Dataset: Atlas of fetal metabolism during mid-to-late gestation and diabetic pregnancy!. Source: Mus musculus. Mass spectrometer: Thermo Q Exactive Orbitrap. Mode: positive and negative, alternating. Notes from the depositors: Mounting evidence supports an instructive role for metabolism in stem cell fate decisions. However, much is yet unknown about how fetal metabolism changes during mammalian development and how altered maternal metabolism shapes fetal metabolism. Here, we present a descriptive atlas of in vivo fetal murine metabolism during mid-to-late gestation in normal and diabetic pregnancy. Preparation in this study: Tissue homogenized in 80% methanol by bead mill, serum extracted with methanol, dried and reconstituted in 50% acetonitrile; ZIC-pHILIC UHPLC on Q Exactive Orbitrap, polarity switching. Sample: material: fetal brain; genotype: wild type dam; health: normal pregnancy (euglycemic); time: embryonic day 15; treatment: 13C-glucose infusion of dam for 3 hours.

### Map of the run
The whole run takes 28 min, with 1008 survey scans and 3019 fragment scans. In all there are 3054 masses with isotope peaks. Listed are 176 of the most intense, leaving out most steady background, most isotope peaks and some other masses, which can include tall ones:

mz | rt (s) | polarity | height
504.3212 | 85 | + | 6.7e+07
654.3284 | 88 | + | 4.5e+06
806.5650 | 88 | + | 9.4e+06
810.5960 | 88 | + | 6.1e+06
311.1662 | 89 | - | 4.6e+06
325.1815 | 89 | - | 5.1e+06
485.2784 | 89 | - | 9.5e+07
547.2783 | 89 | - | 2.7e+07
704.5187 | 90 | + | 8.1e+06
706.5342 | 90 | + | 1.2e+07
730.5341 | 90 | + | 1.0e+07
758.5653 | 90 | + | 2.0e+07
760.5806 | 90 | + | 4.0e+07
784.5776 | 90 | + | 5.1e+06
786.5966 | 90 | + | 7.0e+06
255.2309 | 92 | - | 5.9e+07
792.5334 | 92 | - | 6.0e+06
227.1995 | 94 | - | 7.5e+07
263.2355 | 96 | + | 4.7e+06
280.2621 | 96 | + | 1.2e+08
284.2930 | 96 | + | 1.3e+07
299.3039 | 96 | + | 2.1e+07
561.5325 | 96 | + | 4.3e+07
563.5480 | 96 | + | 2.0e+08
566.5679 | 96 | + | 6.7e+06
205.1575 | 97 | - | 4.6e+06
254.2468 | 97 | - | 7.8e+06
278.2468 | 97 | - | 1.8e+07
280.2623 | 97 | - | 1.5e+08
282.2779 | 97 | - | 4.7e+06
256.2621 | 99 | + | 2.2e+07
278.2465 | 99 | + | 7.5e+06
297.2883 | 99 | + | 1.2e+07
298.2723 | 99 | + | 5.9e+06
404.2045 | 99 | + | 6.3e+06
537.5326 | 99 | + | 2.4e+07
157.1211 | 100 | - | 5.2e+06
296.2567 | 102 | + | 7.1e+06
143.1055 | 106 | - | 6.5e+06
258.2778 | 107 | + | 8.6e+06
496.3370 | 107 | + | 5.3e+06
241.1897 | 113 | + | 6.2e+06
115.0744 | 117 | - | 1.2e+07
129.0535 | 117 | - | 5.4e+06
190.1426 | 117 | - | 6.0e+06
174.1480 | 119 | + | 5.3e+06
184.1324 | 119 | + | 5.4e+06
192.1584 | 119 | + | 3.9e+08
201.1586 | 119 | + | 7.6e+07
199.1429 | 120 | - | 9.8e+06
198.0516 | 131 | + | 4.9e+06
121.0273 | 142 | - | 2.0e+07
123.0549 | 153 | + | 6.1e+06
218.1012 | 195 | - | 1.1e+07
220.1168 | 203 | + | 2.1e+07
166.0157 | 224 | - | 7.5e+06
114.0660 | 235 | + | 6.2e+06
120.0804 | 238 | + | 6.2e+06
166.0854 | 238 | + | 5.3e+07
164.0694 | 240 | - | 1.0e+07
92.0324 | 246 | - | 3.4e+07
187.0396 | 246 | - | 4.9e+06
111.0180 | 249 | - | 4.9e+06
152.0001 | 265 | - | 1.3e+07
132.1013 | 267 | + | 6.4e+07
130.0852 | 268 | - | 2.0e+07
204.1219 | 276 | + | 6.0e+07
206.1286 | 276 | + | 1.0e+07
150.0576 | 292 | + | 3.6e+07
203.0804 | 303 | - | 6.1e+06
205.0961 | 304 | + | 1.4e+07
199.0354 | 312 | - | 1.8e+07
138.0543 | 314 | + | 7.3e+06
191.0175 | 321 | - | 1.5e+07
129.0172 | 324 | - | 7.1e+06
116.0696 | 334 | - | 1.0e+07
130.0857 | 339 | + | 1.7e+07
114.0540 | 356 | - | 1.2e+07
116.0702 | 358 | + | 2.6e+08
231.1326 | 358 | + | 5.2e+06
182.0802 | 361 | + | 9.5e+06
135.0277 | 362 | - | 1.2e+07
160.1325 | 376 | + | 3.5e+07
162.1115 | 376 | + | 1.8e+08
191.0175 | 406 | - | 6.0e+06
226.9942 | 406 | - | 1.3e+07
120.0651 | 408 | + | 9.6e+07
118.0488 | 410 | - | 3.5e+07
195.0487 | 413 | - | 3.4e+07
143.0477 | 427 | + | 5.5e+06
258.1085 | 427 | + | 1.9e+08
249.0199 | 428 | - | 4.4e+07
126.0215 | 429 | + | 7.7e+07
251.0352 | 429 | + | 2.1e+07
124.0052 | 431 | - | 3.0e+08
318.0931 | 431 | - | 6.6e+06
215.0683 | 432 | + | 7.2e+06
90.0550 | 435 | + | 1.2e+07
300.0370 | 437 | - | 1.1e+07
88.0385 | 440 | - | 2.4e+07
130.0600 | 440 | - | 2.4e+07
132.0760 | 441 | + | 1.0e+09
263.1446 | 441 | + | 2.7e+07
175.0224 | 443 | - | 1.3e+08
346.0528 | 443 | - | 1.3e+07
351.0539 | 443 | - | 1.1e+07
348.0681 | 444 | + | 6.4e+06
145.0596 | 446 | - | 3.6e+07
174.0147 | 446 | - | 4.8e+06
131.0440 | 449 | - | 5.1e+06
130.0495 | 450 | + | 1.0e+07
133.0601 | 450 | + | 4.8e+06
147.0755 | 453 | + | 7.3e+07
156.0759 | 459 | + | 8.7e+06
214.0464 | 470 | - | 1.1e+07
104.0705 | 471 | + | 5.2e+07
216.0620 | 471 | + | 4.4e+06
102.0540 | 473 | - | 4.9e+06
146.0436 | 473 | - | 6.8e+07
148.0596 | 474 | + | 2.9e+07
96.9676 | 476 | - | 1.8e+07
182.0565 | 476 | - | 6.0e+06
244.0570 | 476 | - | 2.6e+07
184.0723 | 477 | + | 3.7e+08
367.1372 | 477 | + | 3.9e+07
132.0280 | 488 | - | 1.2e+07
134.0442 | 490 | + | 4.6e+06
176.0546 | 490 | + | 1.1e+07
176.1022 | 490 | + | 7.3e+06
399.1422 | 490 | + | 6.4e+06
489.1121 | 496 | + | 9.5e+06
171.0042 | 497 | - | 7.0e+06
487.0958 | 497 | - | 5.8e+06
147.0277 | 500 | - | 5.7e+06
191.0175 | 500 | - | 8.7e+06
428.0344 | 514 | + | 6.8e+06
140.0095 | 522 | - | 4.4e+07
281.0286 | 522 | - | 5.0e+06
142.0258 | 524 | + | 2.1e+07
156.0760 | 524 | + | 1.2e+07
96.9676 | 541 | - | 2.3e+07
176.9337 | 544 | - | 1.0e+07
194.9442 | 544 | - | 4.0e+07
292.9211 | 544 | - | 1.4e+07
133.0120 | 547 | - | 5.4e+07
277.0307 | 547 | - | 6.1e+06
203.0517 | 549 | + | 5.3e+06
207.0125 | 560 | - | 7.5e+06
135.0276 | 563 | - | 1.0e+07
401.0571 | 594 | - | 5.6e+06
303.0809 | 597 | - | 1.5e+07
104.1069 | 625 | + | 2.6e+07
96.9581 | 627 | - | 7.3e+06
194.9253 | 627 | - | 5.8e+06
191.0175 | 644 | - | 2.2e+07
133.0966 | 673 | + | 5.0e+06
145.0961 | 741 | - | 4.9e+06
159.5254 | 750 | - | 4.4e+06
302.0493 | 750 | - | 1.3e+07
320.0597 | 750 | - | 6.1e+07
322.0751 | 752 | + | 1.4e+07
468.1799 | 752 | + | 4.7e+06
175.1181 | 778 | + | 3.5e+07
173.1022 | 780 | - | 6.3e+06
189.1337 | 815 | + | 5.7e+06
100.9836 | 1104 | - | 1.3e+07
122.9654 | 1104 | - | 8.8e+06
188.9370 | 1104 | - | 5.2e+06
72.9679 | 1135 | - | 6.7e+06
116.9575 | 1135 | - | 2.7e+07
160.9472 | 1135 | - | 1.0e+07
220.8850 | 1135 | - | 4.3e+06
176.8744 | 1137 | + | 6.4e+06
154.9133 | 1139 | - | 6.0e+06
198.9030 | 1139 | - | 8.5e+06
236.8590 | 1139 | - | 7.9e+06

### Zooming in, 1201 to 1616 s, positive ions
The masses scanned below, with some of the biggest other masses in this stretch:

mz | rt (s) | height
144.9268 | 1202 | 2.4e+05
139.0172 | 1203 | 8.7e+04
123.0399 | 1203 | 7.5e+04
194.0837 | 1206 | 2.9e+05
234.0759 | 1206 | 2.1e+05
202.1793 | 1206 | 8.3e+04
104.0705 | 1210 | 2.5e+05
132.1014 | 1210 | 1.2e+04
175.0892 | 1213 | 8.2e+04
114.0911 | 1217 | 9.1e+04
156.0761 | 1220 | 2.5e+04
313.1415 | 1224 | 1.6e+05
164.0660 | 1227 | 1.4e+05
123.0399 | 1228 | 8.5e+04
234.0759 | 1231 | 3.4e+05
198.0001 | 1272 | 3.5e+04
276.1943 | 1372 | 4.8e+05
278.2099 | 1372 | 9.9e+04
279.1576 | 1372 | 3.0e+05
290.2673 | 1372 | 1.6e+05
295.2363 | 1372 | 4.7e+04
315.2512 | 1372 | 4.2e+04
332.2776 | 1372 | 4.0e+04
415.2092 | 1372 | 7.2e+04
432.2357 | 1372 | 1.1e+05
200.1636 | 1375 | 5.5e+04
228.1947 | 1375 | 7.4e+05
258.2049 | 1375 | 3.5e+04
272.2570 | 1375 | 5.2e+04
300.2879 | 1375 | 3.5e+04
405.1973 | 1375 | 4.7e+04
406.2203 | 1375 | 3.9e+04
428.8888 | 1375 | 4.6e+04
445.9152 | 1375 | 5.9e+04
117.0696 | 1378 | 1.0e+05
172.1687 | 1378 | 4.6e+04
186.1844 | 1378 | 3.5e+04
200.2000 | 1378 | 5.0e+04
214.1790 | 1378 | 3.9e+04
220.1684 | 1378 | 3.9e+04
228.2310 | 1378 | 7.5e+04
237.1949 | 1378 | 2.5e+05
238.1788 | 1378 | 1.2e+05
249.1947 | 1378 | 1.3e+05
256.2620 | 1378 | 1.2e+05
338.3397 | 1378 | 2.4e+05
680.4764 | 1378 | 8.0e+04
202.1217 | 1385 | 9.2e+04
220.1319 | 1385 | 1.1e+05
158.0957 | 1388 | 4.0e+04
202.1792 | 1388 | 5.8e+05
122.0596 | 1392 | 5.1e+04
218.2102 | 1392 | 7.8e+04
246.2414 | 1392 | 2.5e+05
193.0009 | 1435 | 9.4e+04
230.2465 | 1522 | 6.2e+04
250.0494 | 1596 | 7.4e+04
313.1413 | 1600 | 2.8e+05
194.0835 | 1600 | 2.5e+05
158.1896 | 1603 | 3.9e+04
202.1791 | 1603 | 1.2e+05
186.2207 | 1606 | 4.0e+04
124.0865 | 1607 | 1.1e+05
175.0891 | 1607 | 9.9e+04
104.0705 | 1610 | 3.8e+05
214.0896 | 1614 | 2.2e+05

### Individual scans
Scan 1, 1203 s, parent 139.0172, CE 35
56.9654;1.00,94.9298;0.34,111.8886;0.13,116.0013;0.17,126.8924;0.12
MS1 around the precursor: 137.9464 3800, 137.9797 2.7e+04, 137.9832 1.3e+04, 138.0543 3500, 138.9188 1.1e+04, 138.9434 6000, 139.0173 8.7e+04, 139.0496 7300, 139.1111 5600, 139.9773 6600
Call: Likely inorganic or metal-containing ion. Estimated probability 0.65.

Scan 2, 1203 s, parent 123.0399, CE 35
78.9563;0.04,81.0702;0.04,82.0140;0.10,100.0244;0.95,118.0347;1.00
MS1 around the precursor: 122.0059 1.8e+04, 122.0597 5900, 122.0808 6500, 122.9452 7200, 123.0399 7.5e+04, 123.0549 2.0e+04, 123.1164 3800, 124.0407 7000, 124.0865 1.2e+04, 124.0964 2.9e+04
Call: Probably not a sample metabolite as such: magnesium adduct ion, MgC4H7N2O+. Estimated probability 0.90.

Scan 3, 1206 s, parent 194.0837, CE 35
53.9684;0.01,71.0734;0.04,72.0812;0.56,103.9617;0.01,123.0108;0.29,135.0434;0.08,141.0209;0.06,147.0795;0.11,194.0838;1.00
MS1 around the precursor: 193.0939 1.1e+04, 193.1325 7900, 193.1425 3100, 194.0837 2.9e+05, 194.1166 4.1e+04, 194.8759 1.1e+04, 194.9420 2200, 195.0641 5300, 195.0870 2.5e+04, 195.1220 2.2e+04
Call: Tentative composition C7H16NO3S+. Estimated probability 0.77.
Fragment ions:
  72.0812 = C4H10N+
  123.0108 = C3H7O3S+ (C4H9N lost)
  194.0838 = C7H16NO3S+ precursor

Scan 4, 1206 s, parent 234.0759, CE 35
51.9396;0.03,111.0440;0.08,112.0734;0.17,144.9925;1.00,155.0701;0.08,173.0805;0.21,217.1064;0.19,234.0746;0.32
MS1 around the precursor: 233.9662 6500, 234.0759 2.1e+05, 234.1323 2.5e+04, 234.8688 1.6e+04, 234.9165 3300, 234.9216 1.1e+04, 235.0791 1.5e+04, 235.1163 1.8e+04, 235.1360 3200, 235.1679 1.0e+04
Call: Tentatively C[N+](C)(CCO)CCCS(=O)(=O)[O-] (C7H17NO4S, [M+Na]+). Estimated probability 0.59. Likely class: Organic sulfonic acids and derivatives.
Ranked candidates for C7H17NO4S [M+Na]+:
  C[N+](C)(CCO)CCCS(=O)(=O)[O-], p=0.59
  not listed, p=0.41
Fragment ions:
  111.0440 = C6H7O2+
  112.0734 = C4H11NNaO+
  144.9925 = C3H6NaO3S+ (C4H11NO lost)
  234.0746 = C7H17NNaO4S+ precursor

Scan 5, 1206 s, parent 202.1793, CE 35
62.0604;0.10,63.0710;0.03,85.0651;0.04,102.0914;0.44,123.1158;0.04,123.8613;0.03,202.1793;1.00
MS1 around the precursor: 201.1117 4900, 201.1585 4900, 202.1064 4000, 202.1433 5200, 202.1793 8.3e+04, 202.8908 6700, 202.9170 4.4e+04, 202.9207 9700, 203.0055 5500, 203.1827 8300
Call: Likely 4-Hydroxy-1-(2-hydroxyethyl)-2,2,6,6-tetramethylpiperidine, CC1(C)CC(O)CC(C)(C)N1CCO (C11H23NO2, [M+H]+). Estimated probability 0.78. Likely class: Piperidines.
Ranked candidates for C11H23NO2 [M+H]+:
  4-Hydroxy-1-(2-hydroxyethyl)-2,2,6,6-tetramethylpiperidine, CC1(C)CC(O)CC(C)(C)N1CCO, p=0.78
  1-(2-hydroxyethyl)-2,2,5,6-tetramethylpiperidin-4-ol, CC1C(O)CC(C)(C)N(CCO)C1C, p=0.04
  1-(2-hydroxyethyl)-2,2,5,5-tetramethylpiperidin-4-ol, CC1(C)CN(CCO)C(C)(C)CC1O, p=0.04
  not listed, p=0.14
Fragment ions:
  62.0604 = C2H8NO+
  85.0651 = C5H9O+
  102.0914 = C5H12NO+
  123.1158 = C9H15+
  202.1793 = C11H24NO2+ precursor

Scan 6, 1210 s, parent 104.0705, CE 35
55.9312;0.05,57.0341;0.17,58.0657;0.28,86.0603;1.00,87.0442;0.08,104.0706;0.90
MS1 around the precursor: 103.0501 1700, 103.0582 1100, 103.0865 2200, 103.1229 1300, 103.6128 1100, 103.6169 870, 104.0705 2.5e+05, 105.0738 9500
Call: Tentatively 3-aminoisobutanoic acid, CC(CN)C(=O)O (C4H9NO2, [M+H]+). Estimated probability 0.62.
Ranked candidates for C4H9NO2 [M+H]+:
  3-aminoisobutanoic acid, CC(CN)C(=O)O, p=0.62
  not listed, p=0.38
Fragment ions:
  57.0341 = C3H5O+ (CH5NO lost)
  58.0657 = C3H8N+ (CH2O2 lost)
  86.0603 = C4H8NO+ (H2O lost)
  87.0442 = C4H7O2+ (NH3 lost)
  104.0706 = C4H10NO2+ precursor

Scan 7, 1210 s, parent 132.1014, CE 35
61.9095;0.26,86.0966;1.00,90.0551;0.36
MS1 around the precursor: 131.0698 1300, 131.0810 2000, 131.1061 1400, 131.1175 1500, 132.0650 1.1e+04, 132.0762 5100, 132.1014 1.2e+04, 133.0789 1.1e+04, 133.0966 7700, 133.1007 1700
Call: Likely formula C6H13NO2 ([M+H]+, ion C6H14NO2+). Estimated probability 0.89. Likely class: Carboxylic acids and derivatives. The spectrum may be mixed.
Ranked candidates for C6H13NO2 [M+H]+:
  2-(propan-2-ylamino)propanoic acid, CC(C)NC(C)C(=O)O, p=0.06
  Leucine, CC(C)CC(N)C(=O)O, p=0.05
  2-(propylamino)propanoic acid, CCCNC(C)C(=O)O, p=0.04
  not listed, p=0.85
Fragment ions:
  86.0966 = C5H12N+ (CH2O2 lost)
  90.0551 = C3H8NO2+ (C3H6 lost)

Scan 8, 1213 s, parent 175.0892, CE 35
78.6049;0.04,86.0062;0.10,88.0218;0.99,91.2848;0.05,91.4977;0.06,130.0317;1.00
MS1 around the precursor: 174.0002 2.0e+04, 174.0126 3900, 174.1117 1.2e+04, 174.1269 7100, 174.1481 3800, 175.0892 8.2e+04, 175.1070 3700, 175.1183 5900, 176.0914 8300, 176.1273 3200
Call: Tentatively N,N-dimethylmorpholine-4-carbothioamide, CN(C)C(=S)N1CCOCC1 (C7H14N2OS, [M+H]+). Estimated probability 0.59.
Ranked candidates for C7H14N2OS [M+H]+:
  N,N-dimethylmorpholine-4-carbothioamide, CN(C)C(=S)N1CCOCC1, p=0.59
  not listed, p=0.41
Fragment ions:
  86.0062 = C3H4NS+ (C4H11NO lost)
  88.0218 = C3H6NS+ (C4H9NO lost)
  130.0317 = C5H8NOS+ (C2H7N lost)

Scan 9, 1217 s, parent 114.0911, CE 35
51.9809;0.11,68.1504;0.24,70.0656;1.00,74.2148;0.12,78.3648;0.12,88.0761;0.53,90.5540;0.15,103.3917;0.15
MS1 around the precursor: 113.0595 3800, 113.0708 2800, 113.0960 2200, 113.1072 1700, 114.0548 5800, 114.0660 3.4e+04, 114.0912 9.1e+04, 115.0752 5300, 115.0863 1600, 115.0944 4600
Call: The ion is C6H12NO+. Estimated probability 0.92.
Ranked candidates for C6H11NO [M+H]+:
  2,4,5-trimethyl-2,5-dihydro-1,3-oxazole, CC1=NC(C)OC1C, p=0.14
  not listed, p=0.86
Fragment ions:
  70.0656 = C4H8N+ (C2H4O lost)
  88.0761 = C4H10NO+ (C2H2 lost)

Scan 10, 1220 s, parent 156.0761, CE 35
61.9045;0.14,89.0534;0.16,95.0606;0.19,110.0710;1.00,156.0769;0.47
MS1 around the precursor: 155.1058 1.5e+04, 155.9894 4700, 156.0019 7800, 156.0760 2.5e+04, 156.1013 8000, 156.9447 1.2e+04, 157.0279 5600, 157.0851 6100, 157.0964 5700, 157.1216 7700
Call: Likely formula C6H9N3O2 ([M+H]+, ion C6H10N3O2+). Estimated probability 0.77. The spectrum may be mixed.
Ranked candidates for C6H9N3O2 [M+H]+:
  histidine, NC(Cc1c[nH]cn1)C(=O)O, p=0.38
  2-amino-1,3-diazabicyclo[3.2.0]hept-2-ene-7-carboxylic acid, NC1=NCC2CC(C(=O)O)N12, p=0.07
  Cc1ncc(N)n1CC(=O)O (in silico), p=0.06
  not listed, p=0.49
Fragment ions:
  95.0606 = C5H7N2+ (CH3NO2 lost)
  110.0710 = C5H8N3+ (CH2O2 lost)
  156.0769 = C6H10N3O2+ precursor

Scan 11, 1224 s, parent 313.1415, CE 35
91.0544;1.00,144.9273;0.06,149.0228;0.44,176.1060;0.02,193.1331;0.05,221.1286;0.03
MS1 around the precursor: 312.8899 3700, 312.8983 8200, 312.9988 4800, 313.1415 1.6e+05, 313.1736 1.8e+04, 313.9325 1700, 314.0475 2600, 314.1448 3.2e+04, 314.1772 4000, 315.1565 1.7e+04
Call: [M+H]+ of C19H20O4; probably Benzyl butyl phthalate, CCCCOC(=O)c1ccccc1C(=O)OCc1ccccc1 or a near isomer. Estimated probability 0.86. Likely class: Benzene and substituted derivatives.
Fragment ions:
  91.0544 = C7H7+
  149.0228 = C8H5O3+

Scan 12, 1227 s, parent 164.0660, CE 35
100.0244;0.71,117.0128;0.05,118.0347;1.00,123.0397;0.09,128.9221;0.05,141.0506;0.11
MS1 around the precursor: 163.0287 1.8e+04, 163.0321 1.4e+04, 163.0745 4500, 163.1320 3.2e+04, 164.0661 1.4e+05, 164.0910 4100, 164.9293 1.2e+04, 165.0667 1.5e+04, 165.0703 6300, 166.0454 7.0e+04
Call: Probably not a sample metabolite as such: magnesium adduct ion, MgC6H10N3O+. Estimated probability 0.56.

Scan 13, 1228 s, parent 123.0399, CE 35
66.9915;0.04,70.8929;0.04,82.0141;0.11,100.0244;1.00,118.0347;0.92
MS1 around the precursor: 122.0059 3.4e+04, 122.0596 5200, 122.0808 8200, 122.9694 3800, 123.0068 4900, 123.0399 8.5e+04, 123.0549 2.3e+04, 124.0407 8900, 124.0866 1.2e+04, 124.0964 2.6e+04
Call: Probably not a sample metabolite as such: magnesium adduct ion, MgC4H7N2O+. Estimated probability 0.90.

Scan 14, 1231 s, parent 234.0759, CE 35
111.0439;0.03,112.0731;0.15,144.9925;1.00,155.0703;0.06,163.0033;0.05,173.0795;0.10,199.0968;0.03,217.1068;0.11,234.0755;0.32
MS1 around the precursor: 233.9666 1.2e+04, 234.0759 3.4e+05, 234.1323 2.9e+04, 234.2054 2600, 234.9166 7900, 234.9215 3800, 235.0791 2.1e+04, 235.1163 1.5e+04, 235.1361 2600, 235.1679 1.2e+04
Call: Tentatively C[N+](C)(CCO)CCCS(=O)(=O)[O-] (C7H17NO4S, [M+Na]+). Estimated probability 0.59. Likely class: Organic sulfonic acids and derivatives.
Ranked candidates for C7H17NO4S [M+Na]+:
  C[N+](C)(CCO)CCCS(=O)(=O)[O-], p=0.59
  not listed, p=0.41
Fragment ions:
  112.0731 = C4H11NNaO+
  144.9925 = C3H6NaO3S+ (C4H11NO lost)
  163.0033 = C3H8NaO4S+ (C4H9N lost)
  234.0755 = C7H17NNaO4S+ precursor

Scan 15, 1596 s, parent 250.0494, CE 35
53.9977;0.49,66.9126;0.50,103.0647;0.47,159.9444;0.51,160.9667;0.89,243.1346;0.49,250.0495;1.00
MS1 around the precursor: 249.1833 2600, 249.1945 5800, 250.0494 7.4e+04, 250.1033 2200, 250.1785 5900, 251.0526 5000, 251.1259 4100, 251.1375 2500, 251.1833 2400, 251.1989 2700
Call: The ion is C7H17KNO4S+. Another ion of the same compound would help confirm this.

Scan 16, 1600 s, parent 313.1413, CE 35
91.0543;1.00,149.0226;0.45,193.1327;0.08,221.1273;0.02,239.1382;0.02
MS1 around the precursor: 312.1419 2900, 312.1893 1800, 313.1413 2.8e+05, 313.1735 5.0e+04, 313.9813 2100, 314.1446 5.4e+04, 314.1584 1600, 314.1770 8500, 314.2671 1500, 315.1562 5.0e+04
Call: [M+H]+ of C19H20O4; probably Benzyl butyl phthalate, CCCCOC(=O)c1ccccc1C(=O)OCc1ccccc1 or a near isomer. Estimated probability 0.86. Likely class: Benzene and substituted derivatives.
Fragment ions:
  91.0543 = C7H7+
  149.0226 = C8H5O3+

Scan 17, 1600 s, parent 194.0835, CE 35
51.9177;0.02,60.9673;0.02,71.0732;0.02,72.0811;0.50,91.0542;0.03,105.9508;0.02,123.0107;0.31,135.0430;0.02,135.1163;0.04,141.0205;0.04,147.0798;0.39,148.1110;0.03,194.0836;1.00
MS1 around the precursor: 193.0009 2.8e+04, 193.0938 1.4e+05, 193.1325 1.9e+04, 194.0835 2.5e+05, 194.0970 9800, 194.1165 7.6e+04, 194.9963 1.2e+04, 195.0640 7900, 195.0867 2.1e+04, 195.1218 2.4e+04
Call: Likely formula C7H17NO4S ([M+H-H2O]+, ion C7H16NO3S+). This scan alone may not settle the call. Estimated probability 0.71.
Ranked candidates for C7H17NO4S [M+H-H2O]+:
  3-[2-hydroxypropyl(methyl)amino]propane-1-sulfonic acid, CC(O)CN(C)CCCS(=O)(=O)O, p=0.32
  not listed, p=0.68
Fragment ions:
  72.0811 = C4H10N+
  91.0542 = C7H7+
  123.0107 = C3H7O3S+ (C4H9N lost)
  194.0836 = C7H16NO3S+ precursor

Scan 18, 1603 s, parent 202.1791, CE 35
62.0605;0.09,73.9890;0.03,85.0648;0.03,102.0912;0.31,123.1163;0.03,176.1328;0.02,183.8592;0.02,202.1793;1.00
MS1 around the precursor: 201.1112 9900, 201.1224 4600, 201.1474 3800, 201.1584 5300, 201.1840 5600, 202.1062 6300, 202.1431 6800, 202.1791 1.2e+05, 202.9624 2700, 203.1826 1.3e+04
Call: Likely 4-Hydroxy-1-(2-hydroxyethyl)-2,2,6,6-tetramethylpiperidine, CC1(C)CC(O)CC(C)(C)N1CCO (C11H23NO2, [M+H]+). Estimated probability 0.77. Likely class: Piperidines.
Ranked candidates for C11H23NO2 [M+H]+:
  4-Hydroxy-1-(2-hydroxyethyl)-2,2,6,6-tetramethylpiperidine, CC1(C)CC(O)CC(C)(C)N1CCO, p=0.77
  1-(2-hydroxyethyl)-2,2,5,6-tetramethylpiperidin-4-ol, CC1C(O)CC(C)(C)N(CCO)C1C, p=0.04
  1-(2-hydroxyethyl)-2,2,5,5-tetramethylpiperidin-4-ol, CC1(C)CN(CCO)C(C)(C)CC1O, p=0.04
  not listed, p=0.15
Fragment ions:
  62.0605 = C2H8NO+
  85.0648 = C5H9O+
  102.0912 = C5H12NO+
  123.1163 = C9H15+
  202.1793 = C11H24NO2+ precursor

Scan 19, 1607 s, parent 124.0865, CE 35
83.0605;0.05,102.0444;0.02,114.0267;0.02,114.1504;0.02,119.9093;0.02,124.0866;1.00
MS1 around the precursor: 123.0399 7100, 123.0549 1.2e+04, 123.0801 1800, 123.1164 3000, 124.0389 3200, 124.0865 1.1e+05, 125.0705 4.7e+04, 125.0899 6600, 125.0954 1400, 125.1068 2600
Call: Tentative composition C6H10N3+. May be an in-source fragment.

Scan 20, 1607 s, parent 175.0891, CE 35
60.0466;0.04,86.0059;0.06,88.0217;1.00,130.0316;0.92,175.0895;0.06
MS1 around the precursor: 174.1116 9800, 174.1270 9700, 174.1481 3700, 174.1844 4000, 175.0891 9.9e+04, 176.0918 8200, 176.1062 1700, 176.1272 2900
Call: Tentatively N,N-dimethylmorpholine-4-carbothioamide, CN(C)C(=S)N1CCOCC1 (C7H14N2OS, [M+H]+). Estimated probability 0.59.
Ranked candidates for C7H14N2OS [M+H]+:
  N,N-dimethylmorpholine-4-carbothioamide, CN(C)C(=S)N1CCOCC1, p=0.59
  not listed, p=0.41
Fragment ions:
  86.0059 = C3H4NS+ (C4H11NO lost)
  88.0217 = C3H6NS+ (C4H9NO lost)
  130.0316 = C5H8NOS+ (C2H7N lost)
  175.0895 = C7H15N2OS+ precursor

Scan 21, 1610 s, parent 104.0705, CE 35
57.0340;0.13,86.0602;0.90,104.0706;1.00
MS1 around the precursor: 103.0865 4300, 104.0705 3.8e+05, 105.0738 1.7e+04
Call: Tentative composition C4H10NO2+. Estimated probability 0.84.
Fragment ions:
  57.0340 = C3H5O+ (CH5NO lost)
  86.0602 = C4H8NO+ (H2O lost)
  104.0706 = C4H10NO2+ precursor

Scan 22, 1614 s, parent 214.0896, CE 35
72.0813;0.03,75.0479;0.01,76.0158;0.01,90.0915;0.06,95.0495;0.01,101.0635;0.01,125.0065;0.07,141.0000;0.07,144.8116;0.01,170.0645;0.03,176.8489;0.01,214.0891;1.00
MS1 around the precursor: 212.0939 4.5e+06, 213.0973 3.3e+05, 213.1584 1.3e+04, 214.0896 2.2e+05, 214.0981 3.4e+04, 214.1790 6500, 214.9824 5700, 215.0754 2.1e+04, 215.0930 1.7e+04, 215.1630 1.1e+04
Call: Tentative composition C7H18NO4S+. What was isolated is the M+2 isotope of that ion.

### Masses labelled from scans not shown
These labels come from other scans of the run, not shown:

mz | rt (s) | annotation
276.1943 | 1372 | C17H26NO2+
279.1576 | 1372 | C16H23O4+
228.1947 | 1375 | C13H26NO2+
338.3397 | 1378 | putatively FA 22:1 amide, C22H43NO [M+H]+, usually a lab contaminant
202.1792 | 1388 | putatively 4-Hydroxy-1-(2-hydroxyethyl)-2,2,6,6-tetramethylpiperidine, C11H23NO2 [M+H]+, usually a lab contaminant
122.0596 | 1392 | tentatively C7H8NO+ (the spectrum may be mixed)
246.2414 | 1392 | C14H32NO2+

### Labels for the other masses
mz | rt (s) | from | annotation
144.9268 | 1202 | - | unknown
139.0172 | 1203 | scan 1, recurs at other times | probably an inorganic or metal-containing ion (perhaps background, or a peak's tail)
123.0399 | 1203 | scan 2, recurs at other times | probably a magnesium adduct ion (perhaps background, or a peak's tail)
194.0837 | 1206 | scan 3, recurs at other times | tentatively C7H16NO3S+ (perhaps background, or a peak's tail)
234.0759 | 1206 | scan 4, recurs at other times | tentatively C[N+](C)(CCO)CCCS(=O)(=O)[O-], C7H17NO4S [M+Na]+, usually a lab contaminant (perhaps background, or a peak's tail)
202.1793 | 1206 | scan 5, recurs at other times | likely 4-Hydroxy-1-(2-hydroxyethyl)-2,2,6,6-tetramethylpiperidine, C11H23NO2 [M+H]+, usually a lab contaminant (perhaps background, or a peak's tail)
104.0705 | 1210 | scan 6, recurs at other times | tentatively 3-aminoisobutanoic acid, C4H9NO2 [M+H]+ (perhaps background, or a peak's tail)
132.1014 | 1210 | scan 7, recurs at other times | probably C6H13NO2 [M+H]+ (the spectrum may be mixed) (perhaps background, or a peak's tail)
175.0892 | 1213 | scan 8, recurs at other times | tentatively N,N-dimethylmorpholine-4-carbothioamide, C7H14N2OS [M+H]+ (perhaps background, or a peak's tail)
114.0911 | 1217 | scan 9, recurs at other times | C6H12NO+ (perhaps background, or a peak's tail)
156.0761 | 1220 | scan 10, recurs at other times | probably C6H9N3O2 [M+H]+ (the spectrum may be mixed) (perhaps background, or a peak's tail)
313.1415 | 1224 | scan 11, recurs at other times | likely Benzyl butyl phthalate or an isomer, C19H20O4 [M+H]+, usually a lab contaminant (perhaps background, or a peak's tail)
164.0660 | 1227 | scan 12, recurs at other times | probably a magnesium adduct ion (perhaps background, or a peak's tail)
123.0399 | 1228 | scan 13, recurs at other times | probably a magnesium adduct ion (perhaps background, or a peak's tail)
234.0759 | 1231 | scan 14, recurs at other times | tentatively C[N+](C)(CCO)CCCS(=O)(=O)[O-], C7H17NO4S [M+Na]+, usually a lab contaminant (perhaps background, or a peak's tail)
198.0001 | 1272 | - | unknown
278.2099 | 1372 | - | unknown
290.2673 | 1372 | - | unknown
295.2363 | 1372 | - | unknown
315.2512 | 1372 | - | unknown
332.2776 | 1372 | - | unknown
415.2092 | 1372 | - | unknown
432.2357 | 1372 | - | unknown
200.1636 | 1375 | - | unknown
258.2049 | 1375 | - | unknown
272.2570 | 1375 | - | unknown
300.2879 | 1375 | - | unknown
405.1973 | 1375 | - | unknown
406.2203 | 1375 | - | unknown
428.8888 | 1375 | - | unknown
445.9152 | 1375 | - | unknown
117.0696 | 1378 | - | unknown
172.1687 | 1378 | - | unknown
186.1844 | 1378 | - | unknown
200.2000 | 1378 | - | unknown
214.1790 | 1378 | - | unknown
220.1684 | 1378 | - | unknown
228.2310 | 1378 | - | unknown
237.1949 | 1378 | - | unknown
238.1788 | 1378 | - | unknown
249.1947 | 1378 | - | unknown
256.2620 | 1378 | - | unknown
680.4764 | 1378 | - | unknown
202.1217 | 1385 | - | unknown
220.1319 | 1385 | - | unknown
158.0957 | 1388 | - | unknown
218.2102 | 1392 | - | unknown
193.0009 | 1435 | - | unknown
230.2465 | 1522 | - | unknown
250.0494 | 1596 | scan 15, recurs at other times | probably C7H17KNO4S+ (perhaps background, or a peak's tail)
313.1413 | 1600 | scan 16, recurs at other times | likely Benzyl butyl phthalate or an isomer, C19H20O4 [M+H]+, usually a lab contaminant (perhaps background, or a peak's tail)
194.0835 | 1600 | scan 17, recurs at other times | probably C7H17NO4S [M+H-H2O]+ (perhaps background, or a peak's tail)
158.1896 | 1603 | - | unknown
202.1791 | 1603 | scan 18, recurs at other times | likely 4-Hydroxy-1-(2-hydroxyethyl)-2,2,6,6-tetramethylpiperidine, C11H23NO2 [M+H]+, usually a lab contaminant (perhaps background, or a peak's tail)
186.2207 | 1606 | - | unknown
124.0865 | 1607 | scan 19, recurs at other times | tentatively C6H10N3+ (perhaps background, or a peak's tail)
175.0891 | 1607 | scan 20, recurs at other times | tentatively N,N-dimethylmorpholine-4-carbothioamide, C7H14N2OS [M+H]+ (perhaps background, or a peak's tail)
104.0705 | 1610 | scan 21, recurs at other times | tentatively C4H10NO2+ (perhaps background, or a peak's tail)
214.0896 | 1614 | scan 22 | perhaps an isotope peak of C7H18NO4S+